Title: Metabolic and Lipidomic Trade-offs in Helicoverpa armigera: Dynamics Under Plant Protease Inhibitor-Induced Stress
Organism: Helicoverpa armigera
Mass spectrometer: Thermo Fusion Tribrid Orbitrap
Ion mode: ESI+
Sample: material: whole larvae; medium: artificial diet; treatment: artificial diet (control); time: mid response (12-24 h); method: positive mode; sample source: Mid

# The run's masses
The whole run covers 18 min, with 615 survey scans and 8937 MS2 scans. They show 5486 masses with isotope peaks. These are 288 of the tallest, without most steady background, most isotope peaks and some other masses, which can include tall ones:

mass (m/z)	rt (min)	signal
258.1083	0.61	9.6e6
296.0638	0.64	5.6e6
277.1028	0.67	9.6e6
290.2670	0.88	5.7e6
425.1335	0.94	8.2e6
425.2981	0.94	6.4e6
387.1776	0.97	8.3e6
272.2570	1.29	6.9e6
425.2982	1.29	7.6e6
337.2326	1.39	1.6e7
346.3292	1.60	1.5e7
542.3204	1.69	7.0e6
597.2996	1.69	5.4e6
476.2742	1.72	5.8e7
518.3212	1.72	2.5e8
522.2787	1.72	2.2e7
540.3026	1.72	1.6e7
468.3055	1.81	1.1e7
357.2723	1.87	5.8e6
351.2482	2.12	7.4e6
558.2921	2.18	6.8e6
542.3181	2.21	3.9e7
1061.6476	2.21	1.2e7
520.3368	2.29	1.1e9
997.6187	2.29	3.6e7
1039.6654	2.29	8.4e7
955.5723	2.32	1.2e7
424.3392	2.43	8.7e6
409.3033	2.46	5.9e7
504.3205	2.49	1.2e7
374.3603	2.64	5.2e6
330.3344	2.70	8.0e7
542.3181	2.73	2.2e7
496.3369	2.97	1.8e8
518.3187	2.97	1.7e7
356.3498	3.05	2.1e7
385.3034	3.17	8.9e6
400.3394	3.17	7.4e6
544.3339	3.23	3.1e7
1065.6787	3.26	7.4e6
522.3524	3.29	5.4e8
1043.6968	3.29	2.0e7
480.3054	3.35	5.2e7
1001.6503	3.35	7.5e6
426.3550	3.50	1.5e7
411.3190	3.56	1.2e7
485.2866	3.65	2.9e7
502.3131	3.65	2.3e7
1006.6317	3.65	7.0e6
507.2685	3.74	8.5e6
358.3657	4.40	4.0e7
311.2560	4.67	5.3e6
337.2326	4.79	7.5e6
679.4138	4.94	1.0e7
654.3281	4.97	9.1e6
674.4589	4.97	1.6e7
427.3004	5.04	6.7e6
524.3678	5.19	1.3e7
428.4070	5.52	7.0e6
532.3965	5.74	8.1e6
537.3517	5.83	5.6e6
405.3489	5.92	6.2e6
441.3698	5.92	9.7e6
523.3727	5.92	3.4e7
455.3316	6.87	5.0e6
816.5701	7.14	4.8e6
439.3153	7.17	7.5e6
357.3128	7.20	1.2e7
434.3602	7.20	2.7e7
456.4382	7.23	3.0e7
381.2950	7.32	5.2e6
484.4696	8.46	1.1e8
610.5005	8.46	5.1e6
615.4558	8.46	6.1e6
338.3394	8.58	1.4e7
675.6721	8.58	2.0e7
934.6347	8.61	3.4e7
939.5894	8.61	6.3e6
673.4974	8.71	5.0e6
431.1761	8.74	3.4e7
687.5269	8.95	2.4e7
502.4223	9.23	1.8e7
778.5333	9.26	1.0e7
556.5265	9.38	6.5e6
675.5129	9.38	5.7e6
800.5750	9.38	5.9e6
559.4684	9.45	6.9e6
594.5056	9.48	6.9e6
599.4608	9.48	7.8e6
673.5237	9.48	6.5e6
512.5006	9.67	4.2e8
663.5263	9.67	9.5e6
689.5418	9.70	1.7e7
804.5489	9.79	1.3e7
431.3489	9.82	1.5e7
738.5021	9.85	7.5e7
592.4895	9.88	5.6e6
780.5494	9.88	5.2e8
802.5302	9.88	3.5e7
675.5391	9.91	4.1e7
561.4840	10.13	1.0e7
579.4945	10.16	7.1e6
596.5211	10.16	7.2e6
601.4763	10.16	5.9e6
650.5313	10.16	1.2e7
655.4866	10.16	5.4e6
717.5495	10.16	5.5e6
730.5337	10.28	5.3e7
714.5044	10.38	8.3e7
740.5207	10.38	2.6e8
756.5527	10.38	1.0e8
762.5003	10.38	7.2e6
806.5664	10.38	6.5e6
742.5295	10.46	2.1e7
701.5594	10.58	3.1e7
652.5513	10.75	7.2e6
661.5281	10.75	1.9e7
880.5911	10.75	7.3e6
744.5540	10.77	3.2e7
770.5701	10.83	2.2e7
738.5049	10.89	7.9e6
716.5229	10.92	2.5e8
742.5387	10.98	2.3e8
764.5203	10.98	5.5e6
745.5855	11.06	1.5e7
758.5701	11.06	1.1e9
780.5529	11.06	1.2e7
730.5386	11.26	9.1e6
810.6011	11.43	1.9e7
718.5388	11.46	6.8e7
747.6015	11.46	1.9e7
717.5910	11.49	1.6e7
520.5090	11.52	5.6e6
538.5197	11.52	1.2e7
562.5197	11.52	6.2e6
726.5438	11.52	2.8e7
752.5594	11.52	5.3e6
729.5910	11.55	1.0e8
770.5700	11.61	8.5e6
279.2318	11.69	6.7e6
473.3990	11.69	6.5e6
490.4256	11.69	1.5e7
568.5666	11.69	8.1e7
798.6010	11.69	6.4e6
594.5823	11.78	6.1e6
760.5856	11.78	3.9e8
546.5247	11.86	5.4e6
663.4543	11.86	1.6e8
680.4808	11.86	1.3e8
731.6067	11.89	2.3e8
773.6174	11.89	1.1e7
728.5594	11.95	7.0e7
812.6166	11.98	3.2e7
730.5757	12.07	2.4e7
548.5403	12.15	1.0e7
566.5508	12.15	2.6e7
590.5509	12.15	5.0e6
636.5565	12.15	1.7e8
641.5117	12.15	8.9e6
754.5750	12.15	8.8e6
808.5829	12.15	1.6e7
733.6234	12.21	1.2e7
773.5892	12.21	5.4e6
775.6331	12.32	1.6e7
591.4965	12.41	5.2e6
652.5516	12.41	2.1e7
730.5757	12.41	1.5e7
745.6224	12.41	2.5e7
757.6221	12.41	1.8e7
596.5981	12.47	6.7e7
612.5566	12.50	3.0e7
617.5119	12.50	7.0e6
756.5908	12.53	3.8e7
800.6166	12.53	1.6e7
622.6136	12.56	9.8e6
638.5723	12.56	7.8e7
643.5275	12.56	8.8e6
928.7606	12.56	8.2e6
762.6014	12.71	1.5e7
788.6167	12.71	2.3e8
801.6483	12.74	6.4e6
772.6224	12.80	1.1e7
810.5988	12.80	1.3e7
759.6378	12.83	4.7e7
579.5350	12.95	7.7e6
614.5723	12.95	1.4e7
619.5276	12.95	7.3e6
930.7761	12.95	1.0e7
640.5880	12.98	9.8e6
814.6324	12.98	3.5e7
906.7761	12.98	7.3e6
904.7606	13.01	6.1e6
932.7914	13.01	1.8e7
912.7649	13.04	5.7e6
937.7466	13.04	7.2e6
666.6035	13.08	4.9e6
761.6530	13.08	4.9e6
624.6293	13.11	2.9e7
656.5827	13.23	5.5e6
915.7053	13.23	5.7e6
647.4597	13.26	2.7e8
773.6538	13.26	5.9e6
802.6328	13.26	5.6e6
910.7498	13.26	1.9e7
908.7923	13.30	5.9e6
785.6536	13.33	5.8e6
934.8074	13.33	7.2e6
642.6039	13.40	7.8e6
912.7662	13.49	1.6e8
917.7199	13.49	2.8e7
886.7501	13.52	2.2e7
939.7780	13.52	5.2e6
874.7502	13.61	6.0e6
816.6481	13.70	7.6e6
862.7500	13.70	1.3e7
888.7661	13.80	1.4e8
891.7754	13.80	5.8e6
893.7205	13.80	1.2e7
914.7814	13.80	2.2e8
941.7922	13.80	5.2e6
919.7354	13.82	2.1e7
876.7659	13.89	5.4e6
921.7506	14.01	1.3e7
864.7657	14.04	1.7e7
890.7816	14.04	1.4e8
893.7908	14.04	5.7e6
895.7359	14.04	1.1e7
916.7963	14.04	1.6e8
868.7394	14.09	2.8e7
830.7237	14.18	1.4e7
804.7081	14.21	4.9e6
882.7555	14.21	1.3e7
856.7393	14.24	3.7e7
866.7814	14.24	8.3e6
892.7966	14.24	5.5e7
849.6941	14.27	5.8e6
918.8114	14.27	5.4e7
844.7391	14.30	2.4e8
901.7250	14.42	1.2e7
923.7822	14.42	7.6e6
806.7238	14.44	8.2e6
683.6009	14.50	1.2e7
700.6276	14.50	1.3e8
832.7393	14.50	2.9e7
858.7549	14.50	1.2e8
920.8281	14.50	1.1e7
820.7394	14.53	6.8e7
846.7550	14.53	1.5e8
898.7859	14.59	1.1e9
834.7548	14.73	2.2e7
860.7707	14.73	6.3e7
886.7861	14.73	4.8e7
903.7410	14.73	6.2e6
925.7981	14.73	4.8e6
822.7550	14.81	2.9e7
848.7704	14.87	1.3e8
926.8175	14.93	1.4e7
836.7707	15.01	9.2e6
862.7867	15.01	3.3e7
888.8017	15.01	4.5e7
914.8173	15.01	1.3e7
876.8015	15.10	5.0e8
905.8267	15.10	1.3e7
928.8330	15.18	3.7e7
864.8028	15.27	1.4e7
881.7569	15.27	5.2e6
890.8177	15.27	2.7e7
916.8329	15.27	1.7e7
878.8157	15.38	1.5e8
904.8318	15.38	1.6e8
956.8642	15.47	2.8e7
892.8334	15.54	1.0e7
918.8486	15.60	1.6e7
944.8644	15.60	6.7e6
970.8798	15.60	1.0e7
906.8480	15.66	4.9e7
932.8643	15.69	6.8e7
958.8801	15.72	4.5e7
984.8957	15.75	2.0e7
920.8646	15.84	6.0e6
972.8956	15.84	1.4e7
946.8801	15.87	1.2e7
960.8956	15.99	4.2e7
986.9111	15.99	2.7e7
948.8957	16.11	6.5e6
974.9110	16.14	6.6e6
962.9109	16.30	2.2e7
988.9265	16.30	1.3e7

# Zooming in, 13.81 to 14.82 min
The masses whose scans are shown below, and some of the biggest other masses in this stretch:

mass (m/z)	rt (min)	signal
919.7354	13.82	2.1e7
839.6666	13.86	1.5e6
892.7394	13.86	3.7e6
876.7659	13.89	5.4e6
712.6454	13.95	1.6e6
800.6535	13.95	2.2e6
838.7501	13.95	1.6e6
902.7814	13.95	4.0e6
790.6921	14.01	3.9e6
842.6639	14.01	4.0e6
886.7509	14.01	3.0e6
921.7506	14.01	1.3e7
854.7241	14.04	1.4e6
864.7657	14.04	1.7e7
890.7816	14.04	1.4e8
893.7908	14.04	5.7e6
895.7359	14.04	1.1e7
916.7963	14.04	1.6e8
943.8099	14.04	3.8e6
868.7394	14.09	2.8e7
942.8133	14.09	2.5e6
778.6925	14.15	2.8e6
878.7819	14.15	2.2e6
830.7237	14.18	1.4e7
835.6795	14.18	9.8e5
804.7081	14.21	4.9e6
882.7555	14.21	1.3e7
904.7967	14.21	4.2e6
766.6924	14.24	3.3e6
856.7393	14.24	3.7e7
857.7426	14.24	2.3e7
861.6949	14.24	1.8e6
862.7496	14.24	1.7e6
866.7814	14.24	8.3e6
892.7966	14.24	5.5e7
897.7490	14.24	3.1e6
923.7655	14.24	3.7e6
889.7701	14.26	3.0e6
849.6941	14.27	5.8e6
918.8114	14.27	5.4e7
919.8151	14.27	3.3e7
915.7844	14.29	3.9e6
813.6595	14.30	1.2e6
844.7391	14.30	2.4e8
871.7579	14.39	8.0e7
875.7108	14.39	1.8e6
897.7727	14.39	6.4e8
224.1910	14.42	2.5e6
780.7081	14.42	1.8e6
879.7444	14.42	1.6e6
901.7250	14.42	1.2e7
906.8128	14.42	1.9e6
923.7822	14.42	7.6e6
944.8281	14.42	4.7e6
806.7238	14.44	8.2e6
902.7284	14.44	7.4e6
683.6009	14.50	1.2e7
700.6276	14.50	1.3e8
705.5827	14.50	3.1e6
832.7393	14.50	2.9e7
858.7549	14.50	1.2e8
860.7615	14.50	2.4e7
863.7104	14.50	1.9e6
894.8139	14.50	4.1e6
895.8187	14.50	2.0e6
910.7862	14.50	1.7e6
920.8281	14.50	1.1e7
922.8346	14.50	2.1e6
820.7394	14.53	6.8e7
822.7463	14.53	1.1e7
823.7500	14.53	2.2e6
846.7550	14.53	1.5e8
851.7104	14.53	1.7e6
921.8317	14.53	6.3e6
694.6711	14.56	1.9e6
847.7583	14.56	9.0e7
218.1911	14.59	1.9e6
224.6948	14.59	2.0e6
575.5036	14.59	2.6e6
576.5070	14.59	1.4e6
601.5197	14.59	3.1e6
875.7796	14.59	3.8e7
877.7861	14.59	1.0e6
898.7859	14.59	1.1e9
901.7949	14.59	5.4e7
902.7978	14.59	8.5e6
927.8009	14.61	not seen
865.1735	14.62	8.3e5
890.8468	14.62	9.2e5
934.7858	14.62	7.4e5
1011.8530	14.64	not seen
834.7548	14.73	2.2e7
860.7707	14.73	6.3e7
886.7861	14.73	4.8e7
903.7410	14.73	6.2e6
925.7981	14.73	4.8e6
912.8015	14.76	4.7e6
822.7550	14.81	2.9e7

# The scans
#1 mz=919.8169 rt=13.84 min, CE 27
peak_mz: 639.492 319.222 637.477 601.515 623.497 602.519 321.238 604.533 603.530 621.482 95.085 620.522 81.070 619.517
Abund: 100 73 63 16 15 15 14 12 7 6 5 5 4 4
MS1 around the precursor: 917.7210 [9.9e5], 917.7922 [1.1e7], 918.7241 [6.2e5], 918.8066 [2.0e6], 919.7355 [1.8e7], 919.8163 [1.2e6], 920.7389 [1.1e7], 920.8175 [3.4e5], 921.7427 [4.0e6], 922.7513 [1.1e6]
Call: Ion formula probably C57H108NO7+. The selected precursor is its M+1 isotope peak. The spectrum may be mixed.

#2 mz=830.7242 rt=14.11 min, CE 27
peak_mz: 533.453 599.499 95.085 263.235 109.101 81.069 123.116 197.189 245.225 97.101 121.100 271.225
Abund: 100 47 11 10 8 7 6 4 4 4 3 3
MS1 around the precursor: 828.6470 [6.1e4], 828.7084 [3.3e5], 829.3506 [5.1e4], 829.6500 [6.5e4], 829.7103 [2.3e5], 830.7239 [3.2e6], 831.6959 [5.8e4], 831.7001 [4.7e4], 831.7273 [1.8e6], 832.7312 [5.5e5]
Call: [M+NH4]+ of TG 49:4, C52H92O6 (rule-based lipid annotation).
Peak formulas, by exact mass:
  81.069 = C6H9+
  95.085 = C7H11+
  109.101 = C8H13+
  123.116 = C9H15+
  197.189 = C13H25O+
  263.235 = C18H31O+
  533.453 = C34H61O4+
  599.499 = C39H67O4+

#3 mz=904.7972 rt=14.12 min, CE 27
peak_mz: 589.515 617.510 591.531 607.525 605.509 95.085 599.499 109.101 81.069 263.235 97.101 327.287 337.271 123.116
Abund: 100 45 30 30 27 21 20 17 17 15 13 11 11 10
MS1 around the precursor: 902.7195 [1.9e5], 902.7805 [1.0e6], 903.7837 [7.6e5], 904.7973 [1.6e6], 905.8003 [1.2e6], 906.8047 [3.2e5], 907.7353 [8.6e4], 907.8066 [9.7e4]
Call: Likely formula C56H102O7 ([M+NH4]+, ion C56H106NO7+). Estimated probability 0.96. Class: Glycerolipids.
Peak formulas, by exact mass:
  81.069 = C6H9+
  95.085 = C7H11+
  97.101 = C7H13+
  109.101 = C8H13+
  123.116 = C9H15+
  263.235 = C18H31O+
  327.287 = C20H39O3+
  337.271 = C21H37O3+
  589.515 = C38H69O4+
  591.531 = C38H71O4+
  605.509 = C38H69O5+
  607.525 = C38H71O5+
  617.510 = C39H69O5+

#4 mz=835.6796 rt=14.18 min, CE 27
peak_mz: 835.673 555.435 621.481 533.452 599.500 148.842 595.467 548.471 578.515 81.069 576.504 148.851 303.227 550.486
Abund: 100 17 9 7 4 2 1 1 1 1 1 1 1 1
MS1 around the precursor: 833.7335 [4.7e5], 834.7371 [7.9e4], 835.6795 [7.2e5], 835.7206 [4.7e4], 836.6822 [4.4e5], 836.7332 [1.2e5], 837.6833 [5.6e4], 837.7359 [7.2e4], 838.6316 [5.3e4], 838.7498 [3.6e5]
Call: Comes out with scan 2, and the two masses fit one molecule, C52H92O6, as [M+NH4]+ there and [M+Na]+ here. That would make the ion C52H92NaO6+.
Peak formulas, by exact mass:
  81.069 = C6H9+
  303.227 = C18H32NaO2+
  621.481 = C39H66NaO4+
  835.673 = precursor

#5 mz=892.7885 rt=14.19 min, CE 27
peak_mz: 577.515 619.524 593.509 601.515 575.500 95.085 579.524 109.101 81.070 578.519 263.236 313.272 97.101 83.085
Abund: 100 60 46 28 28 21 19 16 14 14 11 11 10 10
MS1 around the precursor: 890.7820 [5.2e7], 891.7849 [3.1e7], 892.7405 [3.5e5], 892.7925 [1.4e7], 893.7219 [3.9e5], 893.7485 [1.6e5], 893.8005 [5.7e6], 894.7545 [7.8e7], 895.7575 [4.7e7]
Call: Ion formula probably C55H104NO7+.

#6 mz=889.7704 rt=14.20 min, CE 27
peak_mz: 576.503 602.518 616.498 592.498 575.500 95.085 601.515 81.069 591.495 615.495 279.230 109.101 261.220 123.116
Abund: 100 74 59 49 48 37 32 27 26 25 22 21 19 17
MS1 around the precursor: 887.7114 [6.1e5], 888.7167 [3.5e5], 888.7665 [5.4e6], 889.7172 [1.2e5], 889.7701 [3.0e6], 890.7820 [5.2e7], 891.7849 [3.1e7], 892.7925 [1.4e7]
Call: Ion formula C55H102NO7+; adduct and structure open. Estimated probability 0.96. Class: Glycerolipids. The selected precursor is its M+1 isotope peak.

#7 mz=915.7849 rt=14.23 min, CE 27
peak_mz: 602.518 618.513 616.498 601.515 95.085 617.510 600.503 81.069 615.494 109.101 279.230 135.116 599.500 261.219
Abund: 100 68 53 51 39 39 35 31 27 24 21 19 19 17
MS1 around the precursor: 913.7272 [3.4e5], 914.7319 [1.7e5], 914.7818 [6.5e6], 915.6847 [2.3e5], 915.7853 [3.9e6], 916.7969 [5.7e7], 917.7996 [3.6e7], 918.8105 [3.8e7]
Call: Ion formula C57H104NO7+; adduct and structure open. Estimated probability 0.96. Class: Glycerolipids. The selected precursor is its M+1 isotope peak.

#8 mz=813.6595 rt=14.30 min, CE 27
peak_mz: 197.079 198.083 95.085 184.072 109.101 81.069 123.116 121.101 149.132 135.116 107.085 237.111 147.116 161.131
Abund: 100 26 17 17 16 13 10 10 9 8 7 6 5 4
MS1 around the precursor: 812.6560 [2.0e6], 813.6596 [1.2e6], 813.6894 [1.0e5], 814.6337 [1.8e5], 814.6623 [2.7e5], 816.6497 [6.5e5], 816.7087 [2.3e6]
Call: Fragments with one fitting formula: 149.132 C11H17+, 147.116 C11H15+, 135.116 C10H15+, 123.116 C9H15+, 121.101 C9H13+, 109.101 C8H13+, 107.085 C8H11+, 95.085 C7H11+, 81.069 C6H9+. No formula scored well. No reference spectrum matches.

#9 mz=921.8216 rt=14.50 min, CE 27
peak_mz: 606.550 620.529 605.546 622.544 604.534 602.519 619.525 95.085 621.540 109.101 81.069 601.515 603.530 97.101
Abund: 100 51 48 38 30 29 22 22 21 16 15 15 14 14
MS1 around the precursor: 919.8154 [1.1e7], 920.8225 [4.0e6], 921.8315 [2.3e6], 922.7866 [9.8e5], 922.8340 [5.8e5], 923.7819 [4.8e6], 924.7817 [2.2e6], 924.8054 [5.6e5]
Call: Ion formula C56H109N2O7+; adduct and structure open. This ion alone may not settle the call. Estimated probability 0.94.
Peak formulas, by exact mass:
  81.069 = C6H9+
  95.085 = C7H11+
  97.101 = C7H13+
  109.101 = C8H13+
  601.515 = C34H69N2O6+

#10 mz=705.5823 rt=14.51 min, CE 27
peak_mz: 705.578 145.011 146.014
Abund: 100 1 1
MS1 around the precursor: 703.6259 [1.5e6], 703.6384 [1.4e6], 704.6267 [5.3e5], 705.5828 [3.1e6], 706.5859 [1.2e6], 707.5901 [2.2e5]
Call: Ion formula probably C42H82NaO4S+. This ion alone may not settle the call.

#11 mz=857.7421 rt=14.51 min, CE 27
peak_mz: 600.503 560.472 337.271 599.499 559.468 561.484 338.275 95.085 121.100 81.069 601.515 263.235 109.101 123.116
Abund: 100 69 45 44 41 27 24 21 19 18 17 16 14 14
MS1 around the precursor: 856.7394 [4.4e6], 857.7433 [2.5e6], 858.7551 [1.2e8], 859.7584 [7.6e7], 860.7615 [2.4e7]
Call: Ion formula C54H98NO6+; adduct and structure open. Estimated probability 0.97. Class: Glycerolipids. The selected precursor is its M+1 isotope peak.

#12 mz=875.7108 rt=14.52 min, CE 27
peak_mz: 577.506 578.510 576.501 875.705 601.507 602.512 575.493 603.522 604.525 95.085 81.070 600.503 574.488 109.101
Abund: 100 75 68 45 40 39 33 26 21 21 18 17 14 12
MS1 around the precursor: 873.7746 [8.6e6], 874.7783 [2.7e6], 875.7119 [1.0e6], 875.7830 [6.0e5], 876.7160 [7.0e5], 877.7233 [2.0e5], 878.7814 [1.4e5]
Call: Ion formula C55H96NaO6+; adduct and structure open. A better scan would help confirm this.

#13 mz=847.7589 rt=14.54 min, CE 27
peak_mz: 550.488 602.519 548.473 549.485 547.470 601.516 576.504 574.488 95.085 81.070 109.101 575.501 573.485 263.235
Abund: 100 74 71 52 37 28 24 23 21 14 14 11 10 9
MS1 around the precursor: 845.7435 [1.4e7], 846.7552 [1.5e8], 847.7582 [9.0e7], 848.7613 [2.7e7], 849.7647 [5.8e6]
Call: Ion formula probably C53H100NO6+.

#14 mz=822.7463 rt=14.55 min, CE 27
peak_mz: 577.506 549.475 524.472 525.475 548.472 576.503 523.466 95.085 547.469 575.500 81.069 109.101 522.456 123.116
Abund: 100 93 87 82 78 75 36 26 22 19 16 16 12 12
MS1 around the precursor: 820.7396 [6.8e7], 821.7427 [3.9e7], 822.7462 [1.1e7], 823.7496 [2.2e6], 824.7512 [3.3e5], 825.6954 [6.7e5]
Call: Ion formula C51H98NO6+; adduct and structure open. Estimated probability 0.92. Class: Glycerolipids. The selected precursor is its M+2 isotope peak.

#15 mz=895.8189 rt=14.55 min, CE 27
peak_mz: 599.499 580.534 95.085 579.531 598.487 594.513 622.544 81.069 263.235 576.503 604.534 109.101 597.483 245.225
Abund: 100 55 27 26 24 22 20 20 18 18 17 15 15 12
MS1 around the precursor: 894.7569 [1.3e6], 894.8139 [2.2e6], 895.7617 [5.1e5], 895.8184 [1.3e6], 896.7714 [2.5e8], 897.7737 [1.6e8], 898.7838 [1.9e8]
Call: Ion formula probably C55H108NO7+. The selected precursor is its M+1 isotope peak.

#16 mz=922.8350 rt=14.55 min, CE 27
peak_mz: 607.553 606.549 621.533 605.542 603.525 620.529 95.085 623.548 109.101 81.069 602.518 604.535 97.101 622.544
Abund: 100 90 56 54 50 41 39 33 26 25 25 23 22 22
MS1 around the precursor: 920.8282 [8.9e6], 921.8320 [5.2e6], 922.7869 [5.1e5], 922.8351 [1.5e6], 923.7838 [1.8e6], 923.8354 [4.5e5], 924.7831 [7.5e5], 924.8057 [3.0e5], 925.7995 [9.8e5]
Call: Ion formula C57H110NO7+; adduct and structure open. Estimated probability 0.97. Class: Glycerolipids. The selected precursor is its M+2 isotope peak.

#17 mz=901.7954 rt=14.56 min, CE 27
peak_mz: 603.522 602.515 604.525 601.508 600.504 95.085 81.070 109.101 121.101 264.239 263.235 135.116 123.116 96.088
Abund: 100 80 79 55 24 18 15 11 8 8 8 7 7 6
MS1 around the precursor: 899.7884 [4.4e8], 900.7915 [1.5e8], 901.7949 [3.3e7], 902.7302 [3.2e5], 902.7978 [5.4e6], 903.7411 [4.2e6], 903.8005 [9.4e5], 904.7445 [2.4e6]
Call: Ion formula probably C56H105N2O6+. This ion alone may not settle the call. Estimated probability 0.89.
Peak formulas, by exact mass:
  81.070 = C6H9+
  95.085 = C7H11+
  109.101 = C8H13+
  121.101 = C9H13+
  123.116 = C9H15+
  135.116 = C10H15+
  263.235 = C18H31O+
  601.508 = C34H69N2O6+
  602.515 = C38H68NO4+
  603.522 = C38H69NO4+•
  604.525 = C38H70NO4+

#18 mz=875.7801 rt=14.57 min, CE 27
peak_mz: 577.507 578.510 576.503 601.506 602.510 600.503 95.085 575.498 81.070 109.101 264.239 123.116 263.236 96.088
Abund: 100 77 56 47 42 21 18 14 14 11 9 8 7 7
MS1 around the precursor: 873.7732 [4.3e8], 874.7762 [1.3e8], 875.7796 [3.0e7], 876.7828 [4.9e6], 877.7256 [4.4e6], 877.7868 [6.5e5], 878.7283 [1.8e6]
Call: Ion formula probably C54H103N2O6+. Estimated probability 0.55.
Structure candidates for C54H99NO6 [M+NH4]+, most likely first:
  CCCCCC=CCC=CCCCCCCCC(=O)OC(COC(=O)CCCCCCCC=CCCCCCCCN)COC(=O)CCCCCCCCCCCCCCC (in silico) (0.07)
  CCCCCC=CCC=CCCCCCCCC(=O)OCC(COC(=O)CCCCCCCC=CCCCCCCCN)OC(=O)CCCCCCCCCCCCCCC (in silico) (0.04)
  other (0.89)
Peak formulas, by exact mass:
  81.070 = C6H9+
  95.085 = C7H11+
  109.101 = C8H13+
  123.116 = C9H15+
  263.236 = C18H31O+
  577.507 = C36H67NO4+•
  578.510 = C36H68NO4+
  601.506 = C38H67NO4+•
  602.510 = C38H68NO4+

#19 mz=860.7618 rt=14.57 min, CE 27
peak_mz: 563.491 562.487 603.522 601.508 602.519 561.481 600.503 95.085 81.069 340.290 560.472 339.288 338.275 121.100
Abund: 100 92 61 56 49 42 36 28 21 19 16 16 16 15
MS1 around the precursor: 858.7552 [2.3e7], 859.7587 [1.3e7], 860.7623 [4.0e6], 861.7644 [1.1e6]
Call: Ion formula C54H100NO6+; adduct and structure open. Estimated probability 0.95. Class: Glycerolipids. The selected precursor is its M+2 isotope peak.

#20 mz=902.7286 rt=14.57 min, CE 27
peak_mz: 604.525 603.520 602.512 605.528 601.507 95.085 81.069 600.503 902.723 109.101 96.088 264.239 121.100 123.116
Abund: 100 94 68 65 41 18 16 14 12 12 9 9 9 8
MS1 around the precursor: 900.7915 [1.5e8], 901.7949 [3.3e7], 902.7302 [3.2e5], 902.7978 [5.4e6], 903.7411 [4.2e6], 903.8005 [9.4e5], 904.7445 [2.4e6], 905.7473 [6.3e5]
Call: Ion formula probably C57H98NaO6+. The selected precursor is its M+1 isotope peak. The spectrum may be mixed.

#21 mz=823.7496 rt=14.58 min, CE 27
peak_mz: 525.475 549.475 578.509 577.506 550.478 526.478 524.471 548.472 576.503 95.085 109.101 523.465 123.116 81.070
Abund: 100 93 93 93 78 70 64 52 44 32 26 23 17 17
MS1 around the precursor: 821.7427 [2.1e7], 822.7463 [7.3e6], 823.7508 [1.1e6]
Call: Ion formula probably C50H99N2O6+. Estimated probability 0.58.
Peak formulas, by exact mass:
  81.070 = C6H9+
  95.085 = C7H11+
  109.101 = C8H13+
  123.116 = C9H15+
  526.478 = C32H64NO4+
  549.475 = C34H63NO4+•
  550.478 = C34H64NO4+
  577.506 = C36H67NO4+•
  578.509 = C36H68NO4+

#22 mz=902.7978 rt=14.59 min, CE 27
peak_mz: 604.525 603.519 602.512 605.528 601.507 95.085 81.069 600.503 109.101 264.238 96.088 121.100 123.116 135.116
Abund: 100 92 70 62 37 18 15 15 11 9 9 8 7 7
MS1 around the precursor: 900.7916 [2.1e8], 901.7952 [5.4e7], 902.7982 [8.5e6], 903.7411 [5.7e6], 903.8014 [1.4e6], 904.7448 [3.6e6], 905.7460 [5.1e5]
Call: Fragments with one fitting formula: 135.116 C10H15+, 123.116 C9H15+, 121.100 C9H13+, 109.101 C8H13+, 95.085 C7H11+, 81.069 C6H9+. No formula scored well. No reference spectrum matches.

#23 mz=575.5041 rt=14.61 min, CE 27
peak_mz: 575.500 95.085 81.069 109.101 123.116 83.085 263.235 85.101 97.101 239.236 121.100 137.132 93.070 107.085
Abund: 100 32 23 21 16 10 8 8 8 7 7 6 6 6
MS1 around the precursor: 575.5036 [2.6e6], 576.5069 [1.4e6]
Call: Ranked ion formulas (unconfirmed): C37H67O4+, score 0.84. Assuming C37H67O4+: peaks explained: 263.235 C18H31O+, 239.236 C16H31O+, 137.132 C10H17+, 123.116 C9H15+, 121.100 C9H13+, 109.101 C8H13+, 107.085 C8H11+, 97.101 C7H13+, 95.085 C7H11+, 93.070 C7H9+, 85.101 C6H13+, 83.085 C6H11+, 81.069 C6H9+. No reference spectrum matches.

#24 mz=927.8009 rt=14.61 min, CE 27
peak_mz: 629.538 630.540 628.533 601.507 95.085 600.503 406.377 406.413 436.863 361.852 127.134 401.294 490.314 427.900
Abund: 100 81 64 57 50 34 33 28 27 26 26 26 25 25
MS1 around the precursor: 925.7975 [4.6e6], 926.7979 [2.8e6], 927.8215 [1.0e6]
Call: Ion formula probably C59H107O7+. This ion alone may not settle the call.

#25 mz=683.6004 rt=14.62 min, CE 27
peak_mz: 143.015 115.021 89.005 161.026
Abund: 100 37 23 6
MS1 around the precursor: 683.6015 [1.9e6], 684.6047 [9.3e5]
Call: Comes out with scan 10, and the two masses fit one molecule, C42H82O4S, as [M+Na]+ there and [M+H]+ here. That would make the ion C42H83O4S+.
Structure candidates for C42H82O4S [M+H]+, most likely first:
  octadecyl 3-(3-octadecoxy-3-oxopropyl)sulfanylpropanoate, CCCCCCCCCCCCCCCCCCOC(=O)CCSCCC(=O)OCCCCCCCCCCCCCCCCCC (0.45)
  CC(C)CCCCCCCCCCCCCCCOC(=O)CCSCCC(=O)OCCCCCCCCCCCCCCCC(C)C (0.04)
  other (0.51)
Peak formulas, by exact mass:
  89.005 = C3H5OS+
  115.021 = C5H7OS+
  143.015 = C6H7O2S+
  161.026 = C6H9O3S+

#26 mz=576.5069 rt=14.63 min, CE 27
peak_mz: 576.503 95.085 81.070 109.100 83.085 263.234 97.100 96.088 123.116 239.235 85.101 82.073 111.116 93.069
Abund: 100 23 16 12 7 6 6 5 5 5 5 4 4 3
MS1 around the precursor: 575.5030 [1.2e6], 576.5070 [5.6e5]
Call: Ion formula probably C37H67O4+.

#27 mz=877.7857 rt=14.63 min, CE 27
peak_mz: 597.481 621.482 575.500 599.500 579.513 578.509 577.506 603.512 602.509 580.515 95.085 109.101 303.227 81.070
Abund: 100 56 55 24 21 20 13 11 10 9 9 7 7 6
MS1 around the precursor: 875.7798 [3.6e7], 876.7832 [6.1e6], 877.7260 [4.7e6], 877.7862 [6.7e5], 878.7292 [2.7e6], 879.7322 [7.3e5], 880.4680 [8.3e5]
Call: Ion formula probably C55H105O7+. This ion alone may not settle the call. The spectrum may be mixed.

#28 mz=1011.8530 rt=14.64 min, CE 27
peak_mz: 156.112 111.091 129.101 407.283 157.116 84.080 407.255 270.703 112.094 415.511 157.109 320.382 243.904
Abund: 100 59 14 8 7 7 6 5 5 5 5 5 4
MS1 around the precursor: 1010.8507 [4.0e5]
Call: Fragments with one fitting formula: 111.091 C6H11N2+, 84.080 C5H10N+. No formula scored well. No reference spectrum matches.

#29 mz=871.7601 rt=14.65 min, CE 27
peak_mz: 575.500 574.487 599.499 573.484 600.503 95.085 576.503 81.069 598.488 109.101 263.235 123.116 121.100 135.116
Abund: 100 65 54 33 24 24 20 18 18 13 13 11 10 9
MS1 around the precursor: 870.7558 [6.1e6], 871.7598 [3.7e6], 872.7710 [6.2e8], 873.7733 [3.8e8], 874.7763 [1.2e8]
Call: Ion formula probably C55H100NO6+.

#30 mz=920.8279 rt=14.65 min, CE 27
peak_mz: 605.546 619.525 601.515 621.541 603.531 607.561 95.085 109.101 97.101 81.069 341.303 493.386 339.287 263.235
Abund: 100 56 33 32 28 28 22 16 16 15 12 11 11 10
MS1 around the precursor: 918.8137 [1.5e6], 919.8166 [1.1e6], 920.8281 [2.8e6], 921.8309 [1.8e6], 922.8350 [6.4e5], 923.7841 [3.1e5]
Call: Ion formula probably C57H110NO7+.
Peak formulas, by exact mass:
  81.069 = C6H9+
  95.085 = C7H11+
  97.101 = C7H13+
  109.101 = C8H13+
  263.235 = C18H31O+
  339.287 = C21H39O3+
  341.303 = C21H41O3+
  493.386 = C30H53O5+
  603.531 = C39H71O4+
  605.546 = C39H73O4+
  607.561 = C39H75O4+
  619.525 = C39H71O5+
  621.541 = C39H73O5+

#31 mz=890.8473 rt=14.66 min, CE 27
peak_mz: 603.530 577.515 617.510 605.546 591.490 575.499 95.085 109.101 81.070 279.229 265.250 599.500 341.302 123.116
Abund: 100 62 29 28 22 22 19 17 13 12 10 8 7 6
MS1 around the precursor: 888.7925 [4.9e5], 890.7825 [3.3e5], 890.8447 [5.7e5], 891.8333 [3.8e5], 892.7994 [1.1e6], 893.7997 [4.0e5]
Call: Fragments with one fitting formula: 123.116 C9H15+, 109.101 C8H13+, 95.085 C7H11+, 81.070 C6H9+. No formula scored well. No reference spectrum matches.

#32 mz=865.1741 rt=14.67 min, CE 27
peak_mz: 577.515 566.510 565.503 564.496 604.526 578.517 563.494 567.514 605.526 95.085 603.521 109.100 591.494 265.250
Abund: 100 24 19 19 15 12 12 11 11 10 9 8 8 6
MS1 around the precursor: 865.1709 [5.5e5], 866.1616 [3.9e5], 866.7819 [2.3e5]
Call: Fragments with one fitting formula: 109.100 C8H13+, 95.085 C7H11+. No formula scored well. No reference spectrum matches.

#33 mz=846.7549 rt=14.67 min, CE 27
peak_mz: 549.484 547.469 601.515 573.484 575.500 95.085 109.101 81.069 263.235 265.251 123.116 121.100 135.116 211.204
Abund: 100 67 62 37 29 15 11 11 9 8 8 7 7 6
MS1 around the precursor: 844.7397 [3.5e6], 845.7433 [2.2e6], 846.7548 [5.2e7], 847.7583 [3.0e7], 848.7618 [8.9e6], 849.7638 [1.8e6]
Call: Lipid: TG 50:3 (C53H96O6, [M+NH4]+).
Peak formulas, by exact mass:
  81.069 = C6H9+
  95.085 = C7H11+
  109.101 = C8H13+
  121.100 = C9H13+
  123.116 = C9H15+
  135.116 = C10H15+
  211.204 = C14H27O+
  263.235 = C18H31O+
  265.251 = C18H33O+
  547.469 = C35H63O4+
  549.484 = C35H65O4+
  573.484 = C37H65O4+
  575.500 = C37H67O4+
  601.515 = C39H69O4+

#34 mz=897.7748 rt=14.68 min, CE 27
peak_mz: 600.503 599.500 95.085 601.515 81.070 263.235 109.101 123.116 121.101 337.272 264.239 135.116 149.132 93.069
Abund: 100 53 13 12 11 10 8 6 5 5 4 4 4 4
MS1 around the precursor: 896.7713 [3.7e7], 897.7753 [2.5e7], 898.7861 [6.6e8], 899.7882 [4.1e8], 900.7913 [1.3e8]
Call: Ion formula probably C57H102NO6+.

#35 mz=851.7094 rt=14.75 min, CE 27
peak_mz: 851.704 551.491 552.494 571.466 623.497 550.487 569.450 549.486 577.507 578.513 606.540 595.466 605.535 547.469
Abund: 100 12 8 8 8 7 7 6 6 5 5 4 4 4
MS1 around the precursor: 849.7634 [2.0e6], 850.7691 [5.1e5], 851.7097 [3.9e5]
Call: Elutes with scan 33, and together they fit one molecule, C53H96O6, as [M+NH4]+ there and [M+Na]+ here. So this ion is probably C53H96NaO6+.
Peak formulas, by exact mass:
  595.466 = C37H64NaO4+
  623.497 = C39H68NaO4+
  851.704 = precursor

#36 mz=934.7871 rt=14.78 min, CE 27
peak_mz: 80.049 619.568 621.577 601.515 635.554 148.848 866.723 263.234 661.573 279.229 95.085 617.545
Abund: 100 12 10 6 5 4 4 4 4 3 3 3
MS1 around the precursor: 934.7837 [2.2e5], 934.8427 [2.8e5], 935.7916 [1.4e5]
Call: Ion formula probably C58H105NNaO6+. This ion alone may not settle the call. Estimated probability 0.72. The spectrum may be mixed.
Peak formulas, by exact mass:
  80.049 = C5H6N+
  619.568 = C43H73NO+•

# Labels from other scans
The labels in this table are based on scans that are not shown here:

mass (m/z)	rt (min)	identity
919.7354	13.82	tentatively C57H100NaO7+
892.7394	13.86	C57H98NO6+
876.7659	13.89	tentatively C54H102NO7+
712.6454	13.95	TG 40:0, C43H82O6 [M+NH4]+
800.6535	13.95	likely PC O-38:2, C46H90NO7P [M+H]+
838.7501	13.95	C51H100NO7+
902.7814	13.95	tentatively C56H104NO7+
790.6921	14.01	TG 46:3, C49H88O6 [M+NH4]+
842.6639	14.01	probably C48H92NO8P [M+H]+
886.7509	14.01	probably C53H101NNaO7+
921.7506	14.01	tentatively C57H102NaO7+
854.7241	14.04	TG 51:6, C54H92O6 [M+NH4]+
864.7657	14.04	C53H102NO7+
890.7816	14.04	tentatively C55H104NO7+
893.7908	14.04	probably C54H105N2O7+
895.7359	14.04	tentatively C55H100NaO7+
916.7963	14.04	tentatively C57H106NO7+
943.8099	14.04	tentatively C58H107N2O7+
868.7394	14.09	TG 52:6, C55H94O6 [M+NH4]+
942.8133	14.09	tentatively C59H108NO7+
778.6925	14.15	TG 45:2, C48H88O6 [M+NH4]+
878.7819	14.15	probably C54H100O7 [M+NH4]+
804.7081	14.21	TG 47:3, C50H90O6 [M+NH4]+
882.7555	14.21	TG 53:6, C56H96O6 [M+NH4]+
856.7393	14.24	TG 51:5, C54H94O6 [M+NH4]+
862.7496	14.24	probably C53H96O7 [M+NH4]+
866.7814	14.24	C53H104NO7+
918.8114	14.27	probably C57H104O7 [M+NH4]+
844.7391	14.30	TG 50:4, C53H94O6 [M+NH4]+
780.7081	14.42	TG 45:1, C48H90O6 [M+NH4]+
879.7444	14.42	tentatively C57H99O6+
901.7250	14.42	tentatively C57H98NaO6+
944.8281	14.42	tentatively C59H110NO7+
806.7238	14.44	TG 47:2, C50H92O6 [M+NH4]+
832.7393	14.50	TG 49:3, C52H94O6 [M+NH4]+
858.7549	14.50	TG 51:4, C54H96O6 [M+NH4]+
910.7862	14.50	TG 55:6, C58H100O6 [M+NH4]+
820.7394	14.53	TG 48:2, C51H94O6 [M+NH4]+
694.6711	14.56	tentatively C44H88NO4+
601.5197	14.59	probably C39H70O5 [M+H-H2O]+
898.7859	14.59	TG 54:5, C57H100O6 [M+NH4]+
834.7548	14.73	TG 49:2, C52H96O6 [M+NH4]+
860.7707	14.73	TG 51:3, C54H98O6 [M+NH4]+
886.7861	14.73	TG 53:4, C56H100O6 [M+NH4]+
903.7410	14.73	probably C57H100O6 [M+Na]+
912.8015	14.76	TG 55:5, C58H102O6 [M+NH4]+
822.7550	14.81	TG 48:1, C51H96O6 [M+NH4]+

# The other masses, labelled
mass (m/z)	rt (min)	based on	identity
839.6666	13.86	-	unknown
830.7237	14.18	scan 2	TG 49:4, C52H92O6 [M+NH4]+
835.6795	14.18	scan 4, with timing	probably [M+Na]+ of the molecule that gives 830.7237 (TG 49:4)
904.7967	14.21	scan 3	probably C56H102O7 [M+NH4]+
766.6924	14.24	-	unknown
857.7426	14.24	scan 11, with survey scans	probably an isotope peak of 856.7393
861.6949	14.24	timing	probably [M+Na]+ of the molecule that gives 856.7393 (TG 51:5)
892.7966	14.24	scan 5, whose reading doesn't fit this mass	unknown
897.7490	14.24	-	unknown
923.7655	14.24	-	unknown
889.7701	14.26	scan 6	perhaps an isotope peak of C55H102NO7+
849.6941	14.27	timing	probably [M+Na]+ of the molecule that gives 844.7391 (TG 50:4)
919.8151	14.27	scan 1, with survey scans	probably an isotope peak of 918.8114
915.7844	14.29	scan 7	perhaps an isotope peak of C57H104NO7+
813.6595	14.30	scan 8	unknown
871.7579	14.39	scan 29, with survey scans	probably an isotope peak of 870.7547
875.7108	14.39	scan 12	probably C55H96NaO6+
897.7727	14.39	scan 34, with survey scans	probably an isotope peak of 896.7706
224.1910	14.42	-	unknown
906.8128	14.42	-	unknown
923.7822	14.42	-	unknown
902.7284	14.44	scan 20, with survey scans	probably an isotope peak of 901.7250
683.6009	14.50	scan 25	probably C42H82O4S [M+H]+
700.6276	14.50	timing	probably [M+NH4]+ of the molecule that gives 683.6009 (C42H82O4S)
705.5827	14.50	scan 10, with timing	probably [M+Na]+ of the molecule that gives 683.6009 (C42H82O4S)
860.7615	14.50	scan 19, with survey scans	probably an isotope peak of 858.7549
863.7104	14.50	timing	probably [M+Na]+ of the molecule that gives 858.7549 (TG 51:4)
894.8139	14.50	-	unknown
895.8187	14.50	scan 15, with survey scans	probably an isotope peak of 894.8139
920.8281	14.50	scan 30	tentatively C57H110NO7+
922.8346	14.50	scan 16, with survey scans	probably an isotope peak of 920.8281
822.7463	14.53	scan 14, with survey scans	probably an isotope peak of 820.7394
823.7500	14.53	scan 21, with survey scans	probably an isotope peak of 820.7394, and not the ion that its scan alone suggests
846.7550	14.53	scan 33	TG 50:3, C53H96O6 [M+NH4]+
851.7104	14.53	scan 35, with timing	probably [M+Na]+ of the molecule that gives 846.7550 (TG 50:3)
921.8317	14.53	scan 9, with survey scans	probably an isotope peak of 920.8281, and not the ion that its scan alone suggests
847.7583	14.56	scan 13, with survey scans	probably an isotope peak of 846.7550
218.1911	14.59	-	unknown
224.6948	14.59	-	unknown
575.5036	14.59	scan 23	unknown
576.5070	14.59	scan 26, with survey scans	probably an isotope peak of 575.5036
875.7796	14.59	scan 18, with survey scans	probably an isotope peak of 872.7709, and not the ion that its scan alone suggests
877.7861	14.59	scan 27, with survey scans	probably an isotope peak of 872.7709, and not the ion that its scan alone suggests
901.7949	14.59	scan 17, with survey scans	probably an isotope peak of 898.7859, and not the ion that its scan alone suggests
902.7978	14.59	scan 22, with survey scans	probably an isotope peak of 898.7859
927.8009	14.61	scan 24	tentatively C59H107O7+ (not in the survey scan, so doubtful)
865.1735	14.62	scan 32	unknown
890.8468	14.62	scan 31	unknown
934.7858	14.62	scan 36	tentatively C58H105NNaO6+ (the spectrum may be mixed)
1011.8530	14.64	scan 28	unknown
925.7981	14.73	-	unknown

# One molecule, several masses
- At 14.18 min, 2 masses probably come from one molecule, TG 49:4 (C52H92O6): 830.7237 [M+NH4]+ and 835.6795 [M+Na]+.
- At 14.24 min, 2 masses probably come from one molecule, TG 51:5 (C54H94O6): 856.7393 [M+NH4]+ and 861.6949 [M+Na]+.
- At 14.30 min, 2 masses probably come from one molecule, TG 50:4 (C53H94O6): 844.7391 [M+NH4]+ and 849.6941 [M+Na]+.
- At 14.50 min, 2 masses probably come from one molecule, TG 51:4 (C54H96O6): 858.7549 [M+NH4]+ and 863.7104 [M+Na]+.
- At 14.50 min, 3 masses probably come from one molecule, C42H82O4S: 683.6009 [M+H]+, 705.5827 [M+Na]+ and 700.6276 [M+NH4]+.
- At 14.53 min, 2 masses probably come from one molecule, TG 50:3 (C53H96O6): 846.7550 [M+NH4]+ and 851.7104 [M+Na]+.